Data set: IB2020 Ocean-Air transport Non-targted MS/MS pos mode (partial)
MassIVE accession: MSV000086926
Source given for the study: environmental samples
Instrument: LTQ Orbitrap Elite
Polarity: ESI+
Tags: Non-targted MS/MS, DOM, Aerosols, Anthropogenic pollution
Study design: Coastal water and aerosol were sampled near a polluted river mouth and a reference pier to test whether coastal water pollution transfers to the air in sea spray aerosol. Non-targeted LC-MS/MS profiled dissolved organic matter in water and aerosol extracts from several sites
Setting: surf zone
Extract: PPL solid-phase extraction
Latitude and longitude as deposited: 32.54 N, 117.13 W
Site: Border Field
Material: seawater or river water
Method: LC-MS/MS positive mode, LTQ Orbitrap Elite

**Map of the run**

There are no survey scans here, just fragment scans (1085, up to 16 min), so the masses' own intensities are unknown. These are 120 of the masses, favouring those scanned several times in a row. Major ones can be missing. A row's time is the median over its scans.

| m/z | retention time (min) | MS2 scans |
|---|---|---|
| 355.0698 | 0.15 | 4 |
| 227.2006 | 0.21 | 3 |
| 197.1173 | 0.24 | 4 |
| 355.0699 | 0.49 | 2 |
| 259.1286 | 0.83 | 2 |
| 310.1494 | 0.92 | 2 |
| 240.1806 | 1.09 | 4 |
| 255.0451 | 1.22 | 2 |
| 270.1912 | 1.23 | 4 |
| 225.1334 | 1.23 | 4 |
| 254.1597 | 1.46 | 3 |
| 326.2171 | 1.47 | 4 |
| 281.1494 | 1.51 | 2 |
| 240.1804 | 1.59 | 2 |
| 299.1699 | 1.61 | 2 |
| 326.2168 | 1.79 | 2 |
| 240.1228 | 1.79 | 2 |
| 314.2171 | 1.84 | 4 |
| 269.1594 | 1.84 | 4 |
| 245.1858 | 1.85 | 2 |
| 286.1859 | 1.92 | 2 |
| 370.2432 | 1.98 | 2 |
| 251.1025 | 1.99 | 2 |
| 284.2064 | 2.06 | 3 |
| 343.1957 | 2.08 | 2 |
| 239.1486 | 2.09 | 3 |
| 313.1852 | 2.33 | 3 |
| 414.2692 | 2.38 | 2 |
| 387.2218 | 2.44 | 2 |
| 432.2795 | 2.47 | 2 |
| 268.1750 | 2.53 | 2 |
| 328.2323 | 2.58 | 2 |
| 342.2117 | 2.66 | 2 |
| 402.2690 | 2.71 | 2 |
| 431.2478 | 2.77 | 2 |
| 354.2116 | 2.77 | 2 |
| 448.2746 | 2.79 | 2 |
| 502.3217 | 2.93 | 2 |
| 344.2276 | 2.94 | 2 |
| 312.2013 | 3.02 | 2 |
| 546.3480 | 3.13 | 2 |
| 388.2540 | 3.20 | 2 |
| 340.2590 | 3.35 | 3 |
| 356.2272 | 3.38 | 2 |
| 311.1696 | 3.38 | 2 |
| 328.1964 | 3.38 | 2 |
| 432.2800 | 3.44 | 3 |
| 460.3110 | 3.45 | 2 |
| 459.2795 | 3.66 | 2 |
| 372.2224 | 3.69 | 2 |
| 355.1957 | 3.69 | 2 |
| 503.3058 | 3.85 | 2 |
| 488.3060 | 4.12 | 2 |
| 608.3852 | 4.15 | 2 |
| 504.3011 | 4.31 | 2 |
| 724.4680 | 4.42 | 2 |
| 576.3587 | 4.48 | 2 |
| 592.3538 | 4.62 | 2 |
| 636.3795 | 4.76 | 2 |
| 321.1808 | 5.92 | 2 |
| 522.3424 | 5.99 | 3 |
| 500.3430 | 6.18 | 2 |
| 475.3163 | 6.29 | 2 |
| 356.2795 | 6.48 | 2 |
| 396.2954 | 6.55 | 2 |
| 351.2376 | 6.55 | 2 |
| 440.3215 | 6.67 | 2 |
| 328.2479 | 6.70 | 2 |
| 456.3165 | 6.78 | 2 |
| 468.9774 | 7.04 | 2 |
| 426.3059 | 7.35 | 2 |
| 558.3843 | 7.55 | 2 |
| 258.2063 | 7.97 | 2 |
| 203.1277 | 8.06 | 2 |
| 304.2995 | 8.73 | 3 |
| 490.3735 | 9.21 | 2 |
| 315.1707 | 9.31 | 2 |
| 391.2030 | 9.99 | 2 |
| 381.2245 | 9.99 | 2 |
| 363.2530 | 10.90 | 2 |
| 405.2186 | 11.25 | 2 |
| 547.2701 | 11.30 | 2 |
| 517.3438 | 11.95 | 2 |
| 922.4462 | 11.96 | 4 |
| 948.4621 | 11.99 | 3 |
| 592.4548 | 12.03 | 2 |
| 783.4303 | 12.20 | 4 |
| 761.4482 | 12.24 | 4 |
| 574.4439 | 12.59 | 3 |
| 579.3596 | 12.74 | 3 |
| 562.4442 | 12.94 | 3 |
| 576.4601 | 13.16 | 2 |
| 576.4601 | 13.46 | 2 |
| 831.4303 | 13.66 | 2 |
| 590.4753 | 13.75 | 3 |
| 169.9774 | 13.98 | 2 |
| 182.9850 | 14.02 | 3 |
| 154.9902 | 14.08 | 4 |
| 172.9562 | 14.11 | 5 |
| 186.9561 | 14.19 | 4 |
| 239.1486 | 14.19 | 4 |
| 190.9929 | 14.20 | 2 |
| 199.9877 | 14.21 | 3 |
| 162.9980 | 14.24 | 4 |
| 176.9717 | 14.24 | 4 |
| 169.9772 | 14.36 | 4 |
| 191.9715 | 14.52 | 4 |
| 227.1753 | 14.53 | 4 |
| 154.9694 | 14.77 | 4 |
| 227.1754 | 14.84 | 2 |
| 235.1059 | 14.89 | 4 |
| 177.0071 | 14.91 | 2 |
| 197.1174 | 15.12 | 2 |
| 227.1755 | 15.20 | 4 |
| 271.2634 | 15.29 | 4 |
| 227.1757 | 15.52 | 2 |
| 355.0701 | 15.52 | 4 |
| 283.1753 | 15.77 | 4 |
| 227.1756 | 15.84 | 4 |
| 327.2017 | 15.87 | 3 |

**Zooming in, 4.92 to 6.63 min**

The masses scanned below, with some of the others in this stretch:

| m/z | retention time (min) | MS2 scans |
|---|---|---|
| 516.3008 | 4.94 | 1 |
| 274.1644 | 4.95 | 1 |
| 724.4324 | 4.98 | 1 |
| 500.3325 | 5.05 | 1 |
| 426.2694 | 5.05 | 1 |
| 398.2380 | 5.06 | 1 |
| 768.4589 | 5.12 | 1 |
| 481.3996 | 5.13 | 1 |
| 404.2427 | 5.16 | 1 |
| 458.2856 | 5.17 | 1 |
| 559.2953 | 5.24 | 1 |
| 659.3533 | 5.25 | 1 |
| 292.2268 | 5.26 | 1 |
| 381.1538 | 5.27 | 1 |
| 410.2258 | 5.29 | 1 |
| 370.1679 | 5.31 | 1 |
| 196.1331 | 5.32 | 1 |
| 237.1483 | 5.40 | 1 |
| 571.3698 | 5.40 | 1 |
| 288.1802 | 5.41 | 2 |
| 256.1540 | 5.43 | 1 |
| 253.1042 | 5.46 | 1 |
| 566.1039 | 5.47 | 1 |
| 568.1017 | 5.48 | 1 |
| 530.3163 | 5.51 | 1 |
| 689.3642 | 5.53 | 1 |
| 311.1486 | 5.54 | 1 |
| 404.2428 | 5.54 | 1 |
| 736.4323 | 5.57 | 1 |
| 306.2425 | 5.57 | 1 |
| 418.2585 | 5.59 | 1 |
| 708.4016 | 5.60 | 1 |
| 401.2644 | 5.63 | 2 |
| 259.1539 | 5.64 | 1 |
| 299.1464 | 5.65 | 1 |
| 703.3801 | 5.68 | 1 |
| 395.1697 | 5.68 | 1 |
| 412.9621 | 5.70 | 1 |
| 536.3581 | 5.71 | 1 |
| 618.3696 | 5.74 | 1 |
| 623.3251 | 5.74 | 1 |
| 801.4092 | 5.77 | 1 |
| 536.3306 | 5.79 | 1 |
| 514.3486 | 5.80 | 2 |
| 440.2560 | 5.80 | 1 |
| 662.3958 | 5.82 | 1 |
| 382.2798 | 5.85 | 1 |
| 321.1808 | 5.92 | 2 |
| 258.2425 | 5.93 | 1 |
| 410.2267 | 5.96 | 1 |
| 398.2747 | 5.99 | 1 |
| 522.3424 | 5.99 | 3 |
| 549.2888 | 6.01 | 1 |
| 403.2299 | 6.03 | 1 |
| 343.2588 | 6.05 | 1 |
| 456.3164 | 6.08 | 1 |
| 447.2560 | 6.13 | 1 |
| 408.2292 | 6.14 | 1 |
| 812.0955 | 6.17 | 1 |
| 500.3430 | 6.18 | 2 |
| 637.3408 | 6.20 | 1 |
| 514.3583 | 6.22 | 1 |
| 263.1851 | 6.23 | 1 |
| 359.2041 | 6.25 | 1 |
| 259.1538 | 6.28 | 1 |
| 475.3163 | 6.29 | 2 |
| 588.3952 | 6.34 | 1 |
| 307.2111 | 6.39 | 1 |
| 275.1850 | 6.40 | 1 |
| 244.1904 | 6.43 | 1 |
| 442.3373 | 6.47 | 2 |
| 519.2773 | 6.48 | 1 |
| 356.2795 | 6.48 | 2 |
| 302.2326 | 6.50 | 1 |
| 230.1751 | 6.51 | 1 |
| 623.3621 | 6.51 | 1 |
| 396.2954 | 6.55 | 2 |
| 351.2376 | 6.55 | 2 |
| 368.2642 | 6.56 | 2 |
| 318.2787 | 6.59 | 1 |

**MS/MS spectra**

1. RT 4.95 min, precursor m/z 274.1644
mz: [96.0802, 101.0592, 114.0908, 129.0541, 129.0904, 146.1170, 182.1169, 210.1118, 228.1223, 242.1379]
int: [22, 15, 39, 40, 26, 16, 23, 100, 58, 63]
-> C13H24NO5+; most likely C13H23NO5 as [M+H]+. No structure assigned. Confidence 0.99. Class: Fatty Acyls.
Candidates for C13H23NO5 [M+H]+, with the chance of each: COC(=O)CCCCCNC(=O)CCCC(=O)OC (in silico) 11%; 6-[(6-methoxy-6-oxohexyl)amino]-6-oxohexanoic acid, COC(=O)CCCCCNC(=O)CCCCC(=O)O 4%; something else 85%
Peaks: 242.1379 C12H20NO4+; 228.1223 C11H18NO4+; 210.1118 C11H16NO3+; 182.1169 C10H16NO2+; 146.1170 C7H16NO2+; 129.0904 C7H13O2+; 129.0541 C6H9O3+; 114.0908 C6H12NO+; 101.0592 C5H9O2+; 96.0802 C6H10N+

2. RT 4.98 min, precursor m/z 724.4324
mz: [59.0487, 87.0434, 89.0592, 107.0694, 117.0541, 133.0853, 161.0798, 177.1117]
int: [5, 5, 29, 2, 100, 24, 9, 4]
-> C31H66NO17+; most likely C31H62O17 as [M+NH4]+. No structure assigned. Confidence 0.96. Class: Carboxylic acids and derivatives.
Candidates for C31H62O17 [M+NH4]+, with the chance of each: COC(=O)COCCOCCOCCOCCOCCOCCOCCOCCOCCOCCOCCOCCOCCOCCO 44%; O=C(O)CCOCCOCCOCCOCCOCCOCCOCCOCCOCCOCCOCCOCCOCCOCCO 9%; something else 47%
Peaks: 177.1117 C8H17O4+; 161.0798 C7H13O4+; 133.0853 C6H13O3+; 117.0541 C5H9O3+; 89.0592 C4H9O2+; 87.0434 C4H7O2+; 59.0487 C3H7O+

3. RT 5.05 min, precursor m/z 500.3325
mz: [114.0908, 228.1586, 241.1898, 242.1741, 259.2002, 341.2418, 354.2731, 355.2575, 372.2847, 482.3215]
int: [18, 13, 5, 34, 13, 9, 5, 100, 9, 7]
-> C25H46N3O7+; most likely C25H45N3O7 as [M+H]+. No structure assigned. Confidence 0.98. Class: Fatty Acyls.
Peaks: 482.3215 C25H44N3O6+; 372.2847 C19H38N3O4+; 355.2575 C19H35N2O4+; 354.2731 C19H36N3O3+; 341.2418 C18H33N2O4+; 259.2002 C13H27N2O3+; 242.1741 C13H24NO3+; 241.1898 C13H25N2O2+; 228.1586 C12H22NO3+; 114.0908 C6H12NO+

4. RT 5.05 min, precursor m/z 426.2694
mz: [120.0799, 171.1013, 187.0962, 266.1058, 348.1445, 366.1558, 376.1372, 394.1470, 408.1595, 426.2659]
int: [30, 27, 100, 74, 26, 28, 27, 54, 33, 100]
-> Fragments with one fitting formula: 171.1013 C9H15O3+, 120.0799 C8H10N+. Possible markers: 120.0799 (phenylalanine immonium).

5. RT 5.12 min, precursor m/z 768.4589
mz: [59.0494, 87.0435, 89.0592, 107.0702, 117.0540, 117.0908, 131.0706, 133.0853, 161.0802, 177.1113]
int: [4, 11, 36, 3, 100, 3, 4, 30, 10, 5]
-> [M+NH4]+ of C33H66O18; best candidate, uncertain: COC(=O)COCCOCCOCCOCCOCCOCCOCCOCCOCCOCCOCCOCCOCCOCCOCCO. Confidence 0.52. Class: Carboxylic acids and derivatives.
Candidates for C33H66O18 [M+NH4]+, with the chance of each: COC(=O)COCCOCCOCCOCCOCCOCCOCCOCCOCCOCCOCCOCCOCCOCCOCCO 52%; O=C(O)CCOCCOCCOCCOCCOCCOCCOCCOCCOCCOCCOCCOCCOCCOCCOCCO 9%; something else 39%
Peaks: 177.1113 C8H17O4+; 161.0802 C7H13O4+; 133.0853 C6H13O3+; 117.0540 C5H9O3+; 89.0592 C4H9O2+; 87.0435 C4H7O2+; 59.0494 C3H7O+

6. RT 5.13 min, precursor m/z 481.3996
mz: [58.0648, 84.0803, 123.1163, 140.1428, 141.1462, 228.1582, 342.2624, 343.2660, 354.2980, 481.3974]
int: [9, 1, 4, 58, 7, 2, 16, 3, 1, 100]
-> C28H53N2O4+; most likely C28H52N2O4 as [M+H]+. No structure assigned. Confidence 0.98. Class: Fatty Acyls.
Peaks: 481.3974 precursor; 342.2624 C19H36NO4+; 140.1428 C9H18N+; 123.1163 C9H15+; 58.0648 C3H8N+

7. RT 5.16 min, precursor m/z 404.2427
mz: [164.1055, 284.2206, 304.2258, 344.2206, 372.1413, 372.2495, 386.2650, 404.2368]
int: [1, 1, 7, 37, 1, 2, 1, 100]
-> Composition C23H34NO5+; not identified further. Confidence 0.99.
Peaks: 404.2368 precursor; 344.2206 C21H30NO3+; 304.2258 C19H30NO2+

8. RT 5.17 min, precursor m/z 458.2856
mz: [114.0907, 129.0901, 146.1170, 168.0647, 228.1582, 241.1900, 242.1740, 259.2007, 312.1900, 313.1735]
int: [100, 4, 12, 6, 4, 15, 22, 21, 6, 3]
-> Tentative composition C22H40N3O7+. Confidence 0.51.
Peaks: 312.1900 C15H26N3O4+; 259.2007 C13H27N2O3+; 242.1740 C13H24NO3+; 241.1900 C13H25N2O2+; 168.0647 C8H10NO3+; 146.1170 C7H16NO2+; 129.0901 C7H13O2+; 114.0907 C6H12NO+

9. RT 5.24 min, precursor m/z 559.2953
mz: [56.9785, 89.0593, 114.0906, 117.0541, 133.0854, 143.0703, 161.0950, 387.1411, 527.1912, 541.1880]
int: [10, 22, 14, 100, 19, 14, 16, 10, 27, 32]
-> [M+H]+ of C24H46O14; best candidate, uncertain: O=C(O)CCOCCOCCOCCOCCOCCOCCOCCOCCOCCOCCC(=O)O. Confidence 0.68. Class: Carboxylic acids and derivatives.
Candidates for C24H46O14 [M+H]+, with the chance of each: O=C(O)CCOCCOCCOCCOCCOCCOCCOCCOCCOCCOCCC(=O)O 68%; something else 32%
Peaks: 161.0950 C11H13O+; 143.0703 C7H11O3+; 133.0854 C6H13O3+; 117.0541 C5H9O3+; 89.0593 C4H9O2+

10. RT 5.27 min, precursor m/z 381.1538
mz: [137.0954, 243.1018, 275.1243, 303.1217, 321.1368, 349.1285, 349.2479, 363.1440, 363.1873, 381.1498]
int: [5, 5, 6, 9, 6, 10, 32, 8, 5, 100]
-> Fragments with one fitting formula: 137.0954 C9H13O+.

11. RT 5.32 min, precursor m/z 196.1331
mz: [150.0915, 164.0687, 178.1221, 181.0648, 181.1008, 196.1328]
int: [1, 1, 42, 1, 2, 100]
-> Composition C11H18NO2+; not identified further. Confidence 1.00.
Peaks: 196.1328 precursor; 178.1221 C11H16NO+

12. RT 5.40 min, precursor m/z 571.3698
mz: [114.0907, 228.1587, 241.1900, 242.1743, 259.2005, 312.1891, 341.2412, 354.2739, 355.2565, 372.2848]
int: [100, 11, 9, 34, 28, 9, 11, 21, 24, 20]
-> Candidate ion formulas, none certain: C28H51N4O8+, score 0.29. Fragments with one fitting formula: 114.0907 C6H12NO+.

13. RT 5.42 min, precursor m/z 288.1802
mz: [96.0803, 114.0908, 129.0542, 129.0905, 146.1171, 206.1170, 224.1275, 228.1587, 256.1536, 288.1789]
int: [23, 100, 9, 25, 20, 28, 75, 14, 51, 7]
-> C14H26NO5+; most likely C14H25NO5 as [M+H]+. No structure assigned. Confidence 1.00. Class: Fatty Acyls.
Candidates for C14H25NO5 [M+H]+, with the chance of each: COC(=O)CCCCCNC(=O)CCCCCC(=O)O (in silico) 10%; COC(=O)CCCCCNC(=O)CCCCC(=O)OC (in silico) 5%; something else 85%
Peaks: 288.1789 precursor; 256.1536 C13H22NO4+; 228.1587 C12H22NO3+; 224.1275 C12H18NO3+; 206.1170 C12H16NO2+; 146.1171 C7H16NO2+; 129.0905 C7H13O2+; 129.0542 C6H9O3+; 114.0908 C6H12NO+; 96.0803 C6H10N+

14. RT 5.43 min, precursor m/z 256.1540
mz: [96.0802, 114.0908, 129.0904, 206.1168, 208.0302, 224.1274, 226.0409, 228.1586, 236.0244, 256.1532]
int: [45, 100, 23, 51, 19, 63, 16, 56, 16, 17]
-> Tentative composition C13H22NO4+. Confidence 0.65.
Peaks: 256.1532 precursor; 228.1586 C12H22NO3+; 224.1274 C12H18NO3+; 206.1168 C12H16NO2+; 129.0904 C7H13O2+; 114.0908 C6H12NO+; 96.0802 C6H10N+

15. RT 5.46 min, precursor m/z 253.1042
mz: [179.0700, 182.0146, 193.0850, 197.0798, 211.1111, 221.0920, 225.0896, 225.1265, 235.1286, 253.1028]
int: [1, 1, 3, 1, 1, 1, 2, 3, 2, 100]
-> Tentative composition C11H18NaO5+. The call may need more than this one scan.

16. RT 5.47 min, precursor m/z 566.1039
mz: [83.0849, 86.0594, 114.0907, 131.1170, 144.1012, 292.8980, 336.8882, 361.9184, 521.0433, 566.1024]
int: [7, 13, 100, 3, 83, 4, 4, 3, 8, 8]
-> Fragments with one fitting formula: 144.1012 C7H14NO2+, 114.0907 C6H12NO+, 86.0594 C4H8NO+, 83.0849 C6H11+.

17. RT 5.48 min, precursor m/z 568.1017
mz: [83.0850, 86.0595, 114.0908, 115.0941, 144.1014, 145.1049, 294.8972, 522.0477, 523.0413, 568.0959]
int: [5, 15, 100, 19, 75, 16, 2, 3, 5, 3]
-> Fragments with one fitting formula: 144.1014 C7H14NO2+, 114.0908 C6H12NO+, 86.0595 C4H8NO+, 83.0850 C6H11+.

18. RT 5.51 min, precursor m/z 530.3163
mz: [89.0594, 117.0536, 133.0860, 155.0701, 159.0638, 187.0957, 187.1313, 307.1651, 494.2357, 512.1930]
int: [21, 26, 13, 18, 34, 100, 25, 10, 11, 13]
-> Tentative composition C23H48NO12+. Confidence 0.74.
Peaks: 187.1313 C10H19O3+; 187.0957 C9H15O4+; 159.0638 C7H11O4+; 155.0701 C8H11O3+; 133.0860 C6H13O3+; 117.0536 C5H9O3+; 89.0594 C4H9O2+

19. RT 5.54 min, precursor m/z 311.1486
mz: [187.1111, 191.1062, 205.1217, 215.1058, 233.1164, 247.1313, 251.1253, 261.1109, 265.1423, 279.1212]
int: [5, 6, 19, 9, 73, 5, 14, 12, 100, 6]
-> C16H23O6+; most likely C16H22O6 as [M+H]+. No structure assigned. Confidence 0.95.
Peaks: 279.1212 C15H19O5+; 265.1423 C15H21O4+; 261.1109 C15H17O4+; 247.1313 C15H19O3+; 233.1164 C14H17O3+; 215.1058 C14H15O2+; 205.1217 C13H17O2+; 191.1062 C12H15O2+; 187.1111 C13H15O+

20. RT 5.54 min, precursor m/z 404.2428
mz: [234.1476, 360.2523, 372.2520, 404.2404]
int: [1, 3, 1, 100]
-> C23H34NO5+; most likely C23H33NO5 as [M+H]+. No structure assigned. Confidence 0.78.
Peaks: 404.2404 precursor; 360.2523 C22H34NO3+; 234.1476 C14H20NO2+

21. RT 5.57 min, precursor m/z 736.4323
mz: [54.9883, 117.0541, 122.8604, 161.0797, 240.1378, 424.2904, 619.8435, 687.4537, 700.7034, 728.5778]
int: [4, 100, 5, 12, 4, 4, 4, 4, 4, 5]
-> C32H66NO17+; most likely C32H62O17 as [M+NH4]+. No structure assigned. Confidence 0.91. Class: Carboxylic acids and derivatives. This scan alone may not settle the call.
Candidates for C32H62O17 [M+NH4]+, with the chance of each: CCOC(=O)CCOCCOCCOCCOCCOCCOCCOCCOCCOCCOCCOCCOCCOCC(=O)OC 34%; COC(=O)CCOCCOCCOCCOCCOCCOCCOCCOCCOCCOCCOCCOCCOCCC(=O)OC 17%; CCOC(=O)CCOCCOCCOCCOCCOCCOCCOCCOCCOCCOCCOCCOCCOCCC(=O)O 3%; something else 46%
Peaks: 240.1378 C16H18NO+; 161.0797 C7H13O4+; 117.0541 C5H9O3+

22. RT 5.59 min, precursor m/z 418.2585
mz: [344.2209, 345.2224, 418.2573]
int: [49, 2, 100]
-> Tentative composition C24H36NO5+. Confidence 0.83.
Peaks: 418.2573 precursor; 344.2209 C21H30NO3+

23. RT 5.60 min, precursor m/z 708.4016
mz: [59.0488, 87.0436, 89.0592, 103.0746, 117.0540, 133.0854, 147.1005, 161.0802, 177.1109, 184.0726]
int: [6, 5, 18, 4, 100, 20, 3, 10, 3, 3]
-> [M+NH4]+ of C30H58O17; a weak lead is COC(=O)COCCOCCOCCOCCOCCOCCOCCOCCOCCOCCOCCOCCOCC(=O)OC or something close to it. Confidence 0.52. Class: Carboxylic acids and derivatives.
Candidates for C30H58O17 [M+NH4]+, with the chance of each: COC(=O)COCCOCCOCCOCCOCCOCCOCCOCCOCCOCCOCCOCCOCC(=O)OC 41%; O=C(O)CCOCCOCCOCCOCCOCCOCCOCCOCCOCCOCCOCCOCCOCCC(=O)O 30%; something else 29%
Peaks: 161.0802 C7H13O4+; 133.0854 C6H13O3+; 117.0540 C5H9O3+; 89.0592 C4H9O2+; 87.0436 C4H7O2+; 59.0488 C3H7O+

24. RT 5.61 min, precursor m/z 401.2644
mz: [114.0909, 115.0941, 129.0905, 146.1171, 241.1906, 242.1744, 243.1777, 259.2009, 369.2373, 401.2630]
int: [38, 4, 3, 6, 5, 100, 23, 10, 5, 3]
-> C20H37N2O6+; most likely C20H36N2O6 as [M+H]+. No structure assigned. Confidence 0.99.
Candidates for C20H36N2O6 [M+H]+, with the chance of each: COC(=O)CCCCCNC(=O)CCCCCNC(=O)CCCCC(=O)OC (in silico) 14%; something else 86%
Peaks: 401.2630 precursor; 369.2373 C19H33N2O5+; 259.2009 C13H27N2O3+; 242.1744 C13H24NO3+; 241.1906 C13H25N2O2+; 146.1171 C7H16NO2+; 114.0909 C6H12NO+

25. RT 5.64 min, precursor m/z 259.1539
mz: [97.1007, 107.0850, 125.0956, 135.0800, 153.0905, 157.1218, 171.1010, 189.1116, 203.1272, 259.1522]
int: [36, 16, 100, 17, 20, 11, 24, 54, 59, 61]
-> C13H23O5+; most likely C13H22O5 as [M+H]+. No structure assigned. Confidence 0.70.
Peaks: 259.1522 precursor; 203.1272 C10H19O4+; 189.1116 C9H17O4+; 171.1010 C9H15O3+; 157.1218 C9H17O2+; 153.0905 C9H13O2+; 135.0800 C9H11O+; 125.0956 C8H13O+; 107.0850 C8H11+; 97.1007 C7H13+

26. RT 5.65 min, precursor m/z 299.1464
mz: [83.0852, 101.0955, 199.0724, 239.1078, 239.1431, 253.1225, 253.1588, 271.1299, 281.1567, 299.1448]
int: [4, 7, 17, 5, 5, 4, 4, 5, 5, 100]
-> Tentative composition C19H23OS+. The call may need more than this one scan.

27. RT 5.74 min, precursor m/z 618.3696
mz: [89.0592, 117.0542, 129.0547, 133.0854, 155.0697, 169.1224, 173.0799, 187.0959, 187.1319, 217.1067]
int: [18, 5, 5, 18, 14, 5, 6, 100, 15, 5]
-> C27H56NO14+; most likely C27H52O14 as [M+NH4]+. No structure assigned. Confidence 0.96.
Candidates for C27H52O14 [M+NH4]+, with the chance of each: COC(=O)CCCCC(=O)OCCOCCOCCOCCOCCOCCOCCOCCOCCOCCO (in silico) 9%; COCCOCCOCCOCCOCCOCCOCCOCCOCCOCCOC(=O)CCCCC(=O)O 8%; something else 83%
Peaks: 217.1067 C10H17O5+; 187.1319 C10H19O3+; 187.0959 C9H15O4+; 173.0799 C8H13O4+; 169.1224 C10H17O2+; 155.0697 C8H11O3+; 133.0854 C6H13O3+; 129.0547 C6H9O3+; 117.0542 C5H9O3+; 89.0592 C4H9O2+

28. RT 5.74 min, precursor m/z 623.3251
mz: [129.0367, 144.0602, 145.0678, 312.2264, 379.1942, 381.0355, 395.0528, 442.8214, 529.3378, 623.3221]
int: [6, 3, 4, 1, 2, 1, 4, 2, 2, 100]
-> Appears at about the same time as scan 27, and together they fit one molecule, C27H52O14, as [M+NH4]+ there and [M+Na]+ here. That would make the ion C27H52NaO14+.

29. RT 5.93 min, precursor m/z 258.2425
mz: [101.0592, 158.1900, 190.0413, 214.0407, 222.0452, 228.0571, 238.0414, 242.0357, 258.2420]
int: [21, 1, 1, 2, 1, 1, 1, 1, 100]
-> Tentative composition C15H32NO2+. Confidence 0.80.
Peaks: 258.2420 precursor; 158.1900 C10H24N+; 101.0592 C5H9O2+

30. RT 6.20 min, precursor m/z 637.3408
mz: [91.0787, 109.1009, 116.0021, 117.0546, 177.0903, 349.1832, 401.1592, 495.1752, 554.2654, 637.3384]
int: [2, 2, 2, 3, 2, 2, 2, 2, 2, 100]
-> Composition C28H54NaO14+; not identified further. Another ion of the same compound would help confirm this.

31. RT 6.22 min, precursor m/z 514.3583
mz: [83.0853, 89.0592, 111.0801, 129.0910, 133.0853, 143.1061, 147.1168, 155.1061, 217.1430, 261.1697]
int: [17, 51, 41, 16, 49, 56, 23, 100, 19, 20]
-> Tentative composition C24H52NO10+. The call may need more than this one scan. Confidence 0.51.
Candidates for C24H48O10 [M+NH4]+, with the chance of each: CCCCCCCC(=O)OCCOCCOCCOCCOCCOCCOCCOCCO 29%; something else 71%
Peaks: 217.1430 C11H21O4+; 155.1061 C9H15O2+; 147.1168 C11H15+; 143.1061 C8H15O2+; 133.0853 C6H13O3+; 129.0910 C7H13O2+; 111.0801 C7H11O+; 89.0592 C4H9O2+; 83.0853 C6H11+

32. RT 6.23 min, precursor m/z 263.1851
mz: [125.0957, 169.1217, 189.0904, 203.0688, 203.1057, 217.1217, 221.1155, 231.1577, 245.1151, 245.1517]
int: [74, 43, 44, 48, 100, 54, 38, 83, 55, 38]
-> Losses from the precursor: CH4O to 231.1577.

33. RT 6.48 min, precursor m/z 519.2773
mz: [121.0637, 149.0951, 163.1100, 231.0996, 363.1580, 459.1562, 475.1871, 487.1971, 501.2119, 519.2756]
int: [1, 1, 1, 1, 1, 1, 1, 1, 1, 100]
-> C23H44NaO11+; most likely C23H44O11 as [M+Na]+. No structure assigned. Another ion of the same compound would help confirm this. Confidence 0.88.
Peaks: 519.2756 precursor; 231.0996 C14H15O3+; 163.1100 C11H15O+; 149.0951 C10H13O+; 121.0637 C8H9O+

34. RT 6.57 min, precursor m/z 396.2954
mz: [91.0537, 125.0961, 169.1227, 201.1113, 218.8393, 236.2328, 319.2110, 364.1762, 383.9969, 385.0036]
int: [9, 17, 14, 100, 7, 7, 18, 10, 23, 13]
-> Candidate ion formulas, none certain: C19H42NO7+, score 0.19. Fragments with one fitting formula: 91.0537 C7H7+.

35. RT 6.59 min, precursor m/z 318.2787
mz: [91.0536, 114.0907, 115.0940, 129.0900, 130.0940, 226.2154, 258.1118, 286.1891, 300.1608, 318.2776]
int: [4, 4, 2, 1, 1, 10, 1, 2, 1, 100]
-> C21H36NO+; most likely C21H36NO as [M]+. No structure assigned. This scan alone may not settle the call. Confidence 0.81.
Candidates for C21H36NO [M]+, with the chance of each: CC(=O)CCCCCCCCCC[N+](C)(C)Cc1ccccc1 (in silico) 21%; something else 79%
Peaks: 318.2776 precursor; 226.2154 C14H28NO+; 114.0907 C6H12NO+; 91.0536 C7H7+

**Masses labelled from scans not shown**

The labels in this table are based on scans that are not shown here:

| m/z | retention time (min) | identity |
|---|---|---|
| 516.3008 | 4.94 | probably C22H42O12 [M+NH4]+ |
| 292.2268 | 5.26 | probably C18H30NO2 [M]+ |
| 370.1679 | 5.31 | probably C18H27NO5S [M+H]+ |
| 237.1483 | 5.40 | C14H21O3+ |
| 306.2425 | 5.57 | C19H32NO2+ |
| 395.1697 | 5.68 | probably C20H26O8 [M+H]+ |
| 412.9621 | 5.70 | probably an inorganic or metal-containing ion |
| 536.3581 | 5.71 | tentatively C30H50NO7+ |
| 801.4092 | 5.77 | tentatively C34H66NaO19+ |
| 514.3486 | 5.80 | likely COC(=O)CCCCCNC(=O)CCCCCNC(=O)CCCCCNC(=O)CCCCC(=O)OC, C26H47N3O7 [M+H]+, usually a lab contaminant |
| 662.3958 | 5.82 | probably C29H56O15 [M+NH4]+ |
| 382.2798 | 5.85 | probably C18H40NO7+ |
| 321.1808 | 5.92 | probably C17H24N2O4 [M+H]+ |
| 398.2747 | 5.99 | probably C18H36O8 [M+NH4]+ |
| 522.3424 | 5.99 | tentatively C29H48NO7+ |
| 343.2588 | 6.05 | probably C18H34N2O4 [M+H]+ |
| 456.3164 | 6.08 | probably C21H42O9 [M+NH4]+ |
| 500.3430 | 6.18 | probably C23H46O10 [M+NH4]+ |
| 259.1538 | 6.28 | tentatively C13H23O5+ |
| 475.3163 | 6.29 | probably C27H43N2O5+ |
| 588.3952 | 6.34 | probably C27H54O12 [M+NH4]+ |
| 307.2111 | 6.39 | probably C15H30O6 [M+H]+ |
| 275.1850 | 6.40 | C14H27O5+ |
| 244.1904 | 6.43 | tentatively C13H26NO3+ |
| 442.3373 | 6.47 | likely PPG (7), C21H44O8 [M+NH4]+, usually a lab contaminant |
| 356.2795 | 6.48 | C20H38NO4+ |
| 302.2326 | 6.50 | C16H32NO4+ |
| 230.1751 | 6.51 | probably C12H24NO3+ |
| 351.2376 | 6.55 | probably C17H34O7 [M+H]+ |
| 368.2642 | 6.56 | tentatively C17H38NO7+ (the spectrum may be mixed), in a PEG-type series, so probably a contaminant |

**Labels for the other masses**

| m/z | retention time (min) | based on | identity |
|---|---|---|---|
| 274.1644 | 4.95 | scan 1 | probably C13H23NO5 [M+H]+ |
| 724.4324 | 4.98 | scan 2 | probably C31H62O17 [M+NH4]+, in a PEG-type series, so probably a contaminant |
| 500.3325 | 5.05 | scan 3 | probably C25H45N3O7 [M+H]+ |
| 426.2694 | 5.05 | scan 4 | not assigned |
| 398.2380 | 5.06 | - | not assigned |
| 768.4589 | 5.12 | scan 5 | tentatively COC(=O)COCCOCCOCCOCCOCCOCCOCCOCCOCCOCCOCCOCCOCCOCCOCCO, C33H66O18 [M+NH4]+, usually a lab contaminant |
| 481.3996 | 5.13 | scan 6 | probably C28H52N2O4 [M+H]+ |
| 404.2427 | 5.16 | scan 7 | C23H34NO5+ |
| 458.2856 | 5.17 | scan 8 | tentatively C22H40N3O7+ |
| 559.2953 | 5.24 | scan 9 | tentatively O=C(O)CCOCCOCCOCCOCCOCCOCCOCCOCCOCCOCCC(=O)O, C24H46O14 [M+H]+, usually a lab contaminant |
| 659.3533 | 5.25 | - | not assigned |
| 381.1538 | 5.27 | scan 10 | not assigned |
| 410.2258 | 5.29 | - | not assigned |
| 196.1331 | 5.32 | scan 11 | C11H18NO2+ |
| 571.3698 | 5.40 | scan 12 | not assigned |
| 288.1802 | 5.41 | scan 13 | probably C14H25NO5 [M+H]+ |
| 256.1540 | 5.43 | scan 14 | tentatively C13H22NO4+ |
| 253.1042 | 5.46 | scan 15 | tentatively C11H18NaO5+ |
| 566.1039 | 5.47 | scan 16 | not assigned |
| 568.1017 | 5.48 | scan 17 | not assigned |
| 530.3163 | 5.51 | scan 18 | tentatively C23H48NO12+ |
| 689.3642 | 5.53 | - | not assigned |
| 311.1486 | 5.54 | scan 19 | probably C16H22O6 [M+H]+ |
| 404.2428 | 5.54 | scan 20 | probably C23H33NO5 [M+H]+ |
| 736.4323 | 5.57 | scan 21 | probably C32H62O17 [M+NH4]+ |
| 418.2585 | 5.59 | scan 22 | tentatively C24H36NO5+ |
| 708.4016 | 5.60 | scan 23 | tentatively COC(=O)COCCOCCOCCOCCOCCOCCOCCOCCOCCOCCOCCOCCOCC(=O)OC or an isomer, C30H58O17 [M+NH4]+, usually a lab contaminant |
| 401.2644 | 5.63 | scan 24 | probably C20H36N2O6 [M+H]+ |
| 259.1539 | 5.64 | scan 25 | probably C13H22O5 [M+H]+ |
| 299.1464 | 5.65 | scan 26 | tentatively C19H23OS+ |
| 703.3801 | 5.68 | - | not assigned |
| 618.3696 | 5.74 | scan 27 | probably C27H52O14 [M+NH4]+ |
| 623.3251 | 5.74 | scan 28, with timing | probably [M+Na]+ of the molecule that gives 618.3696 (C27H52O14) |
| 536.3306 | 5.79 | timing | probably [M+Na]+ of the molecule that gives 514.3486 (C26H47N3O7), usually a lab contaminant |
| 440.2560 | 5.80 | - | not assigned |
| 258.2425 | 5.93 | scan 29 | tentatively C15H32NO2+ |
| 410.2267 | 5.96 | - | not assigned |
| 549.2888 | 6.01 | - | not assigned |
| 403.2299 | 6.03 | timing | probably [M+Na]+ of the molecule that gives 398.2747 (C18H36O8) |
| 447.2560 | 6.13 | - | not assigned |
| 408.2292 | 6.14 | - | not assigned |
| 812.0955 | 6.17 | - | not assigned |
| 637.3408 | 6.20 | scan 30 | probably C28H54NaO14+ |
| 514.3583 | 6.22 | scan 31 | tentatively C24H52NO10+ |
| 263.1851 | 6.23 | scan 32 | not assigned |
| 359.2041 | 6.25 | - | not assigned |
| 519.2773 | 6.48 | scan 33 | probably C23H44O11 [M+Na]+ |
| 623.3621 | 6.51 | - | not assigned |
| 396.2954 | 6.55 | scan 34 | not assigned |
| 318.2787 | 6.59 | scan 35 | probably C21H36NO [M]+ |

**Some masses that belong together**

- At 5.74 min, 2 masses probably come from one molecule, C27H52O14: 618.3696 [M+NH4]+ and 623.3251 [M+Na]+.
- At 5.80 min, 2 masses probably come from one molecule, likely COC(=O)CCCCCNC(=O)CCCCCNC(=O)CCCCCNC(=O)CCCCC(=O)OC (C26H47N3O7), usually a lab contaminant: 514.3486 [M+H]+ and 536.3306 [M+Na]+.
- At 5.99 min, 2 masses probably come from one molecule, C18H36O8: 398.2747 [M+NH4]+ and 403.2299 [M+Na]+.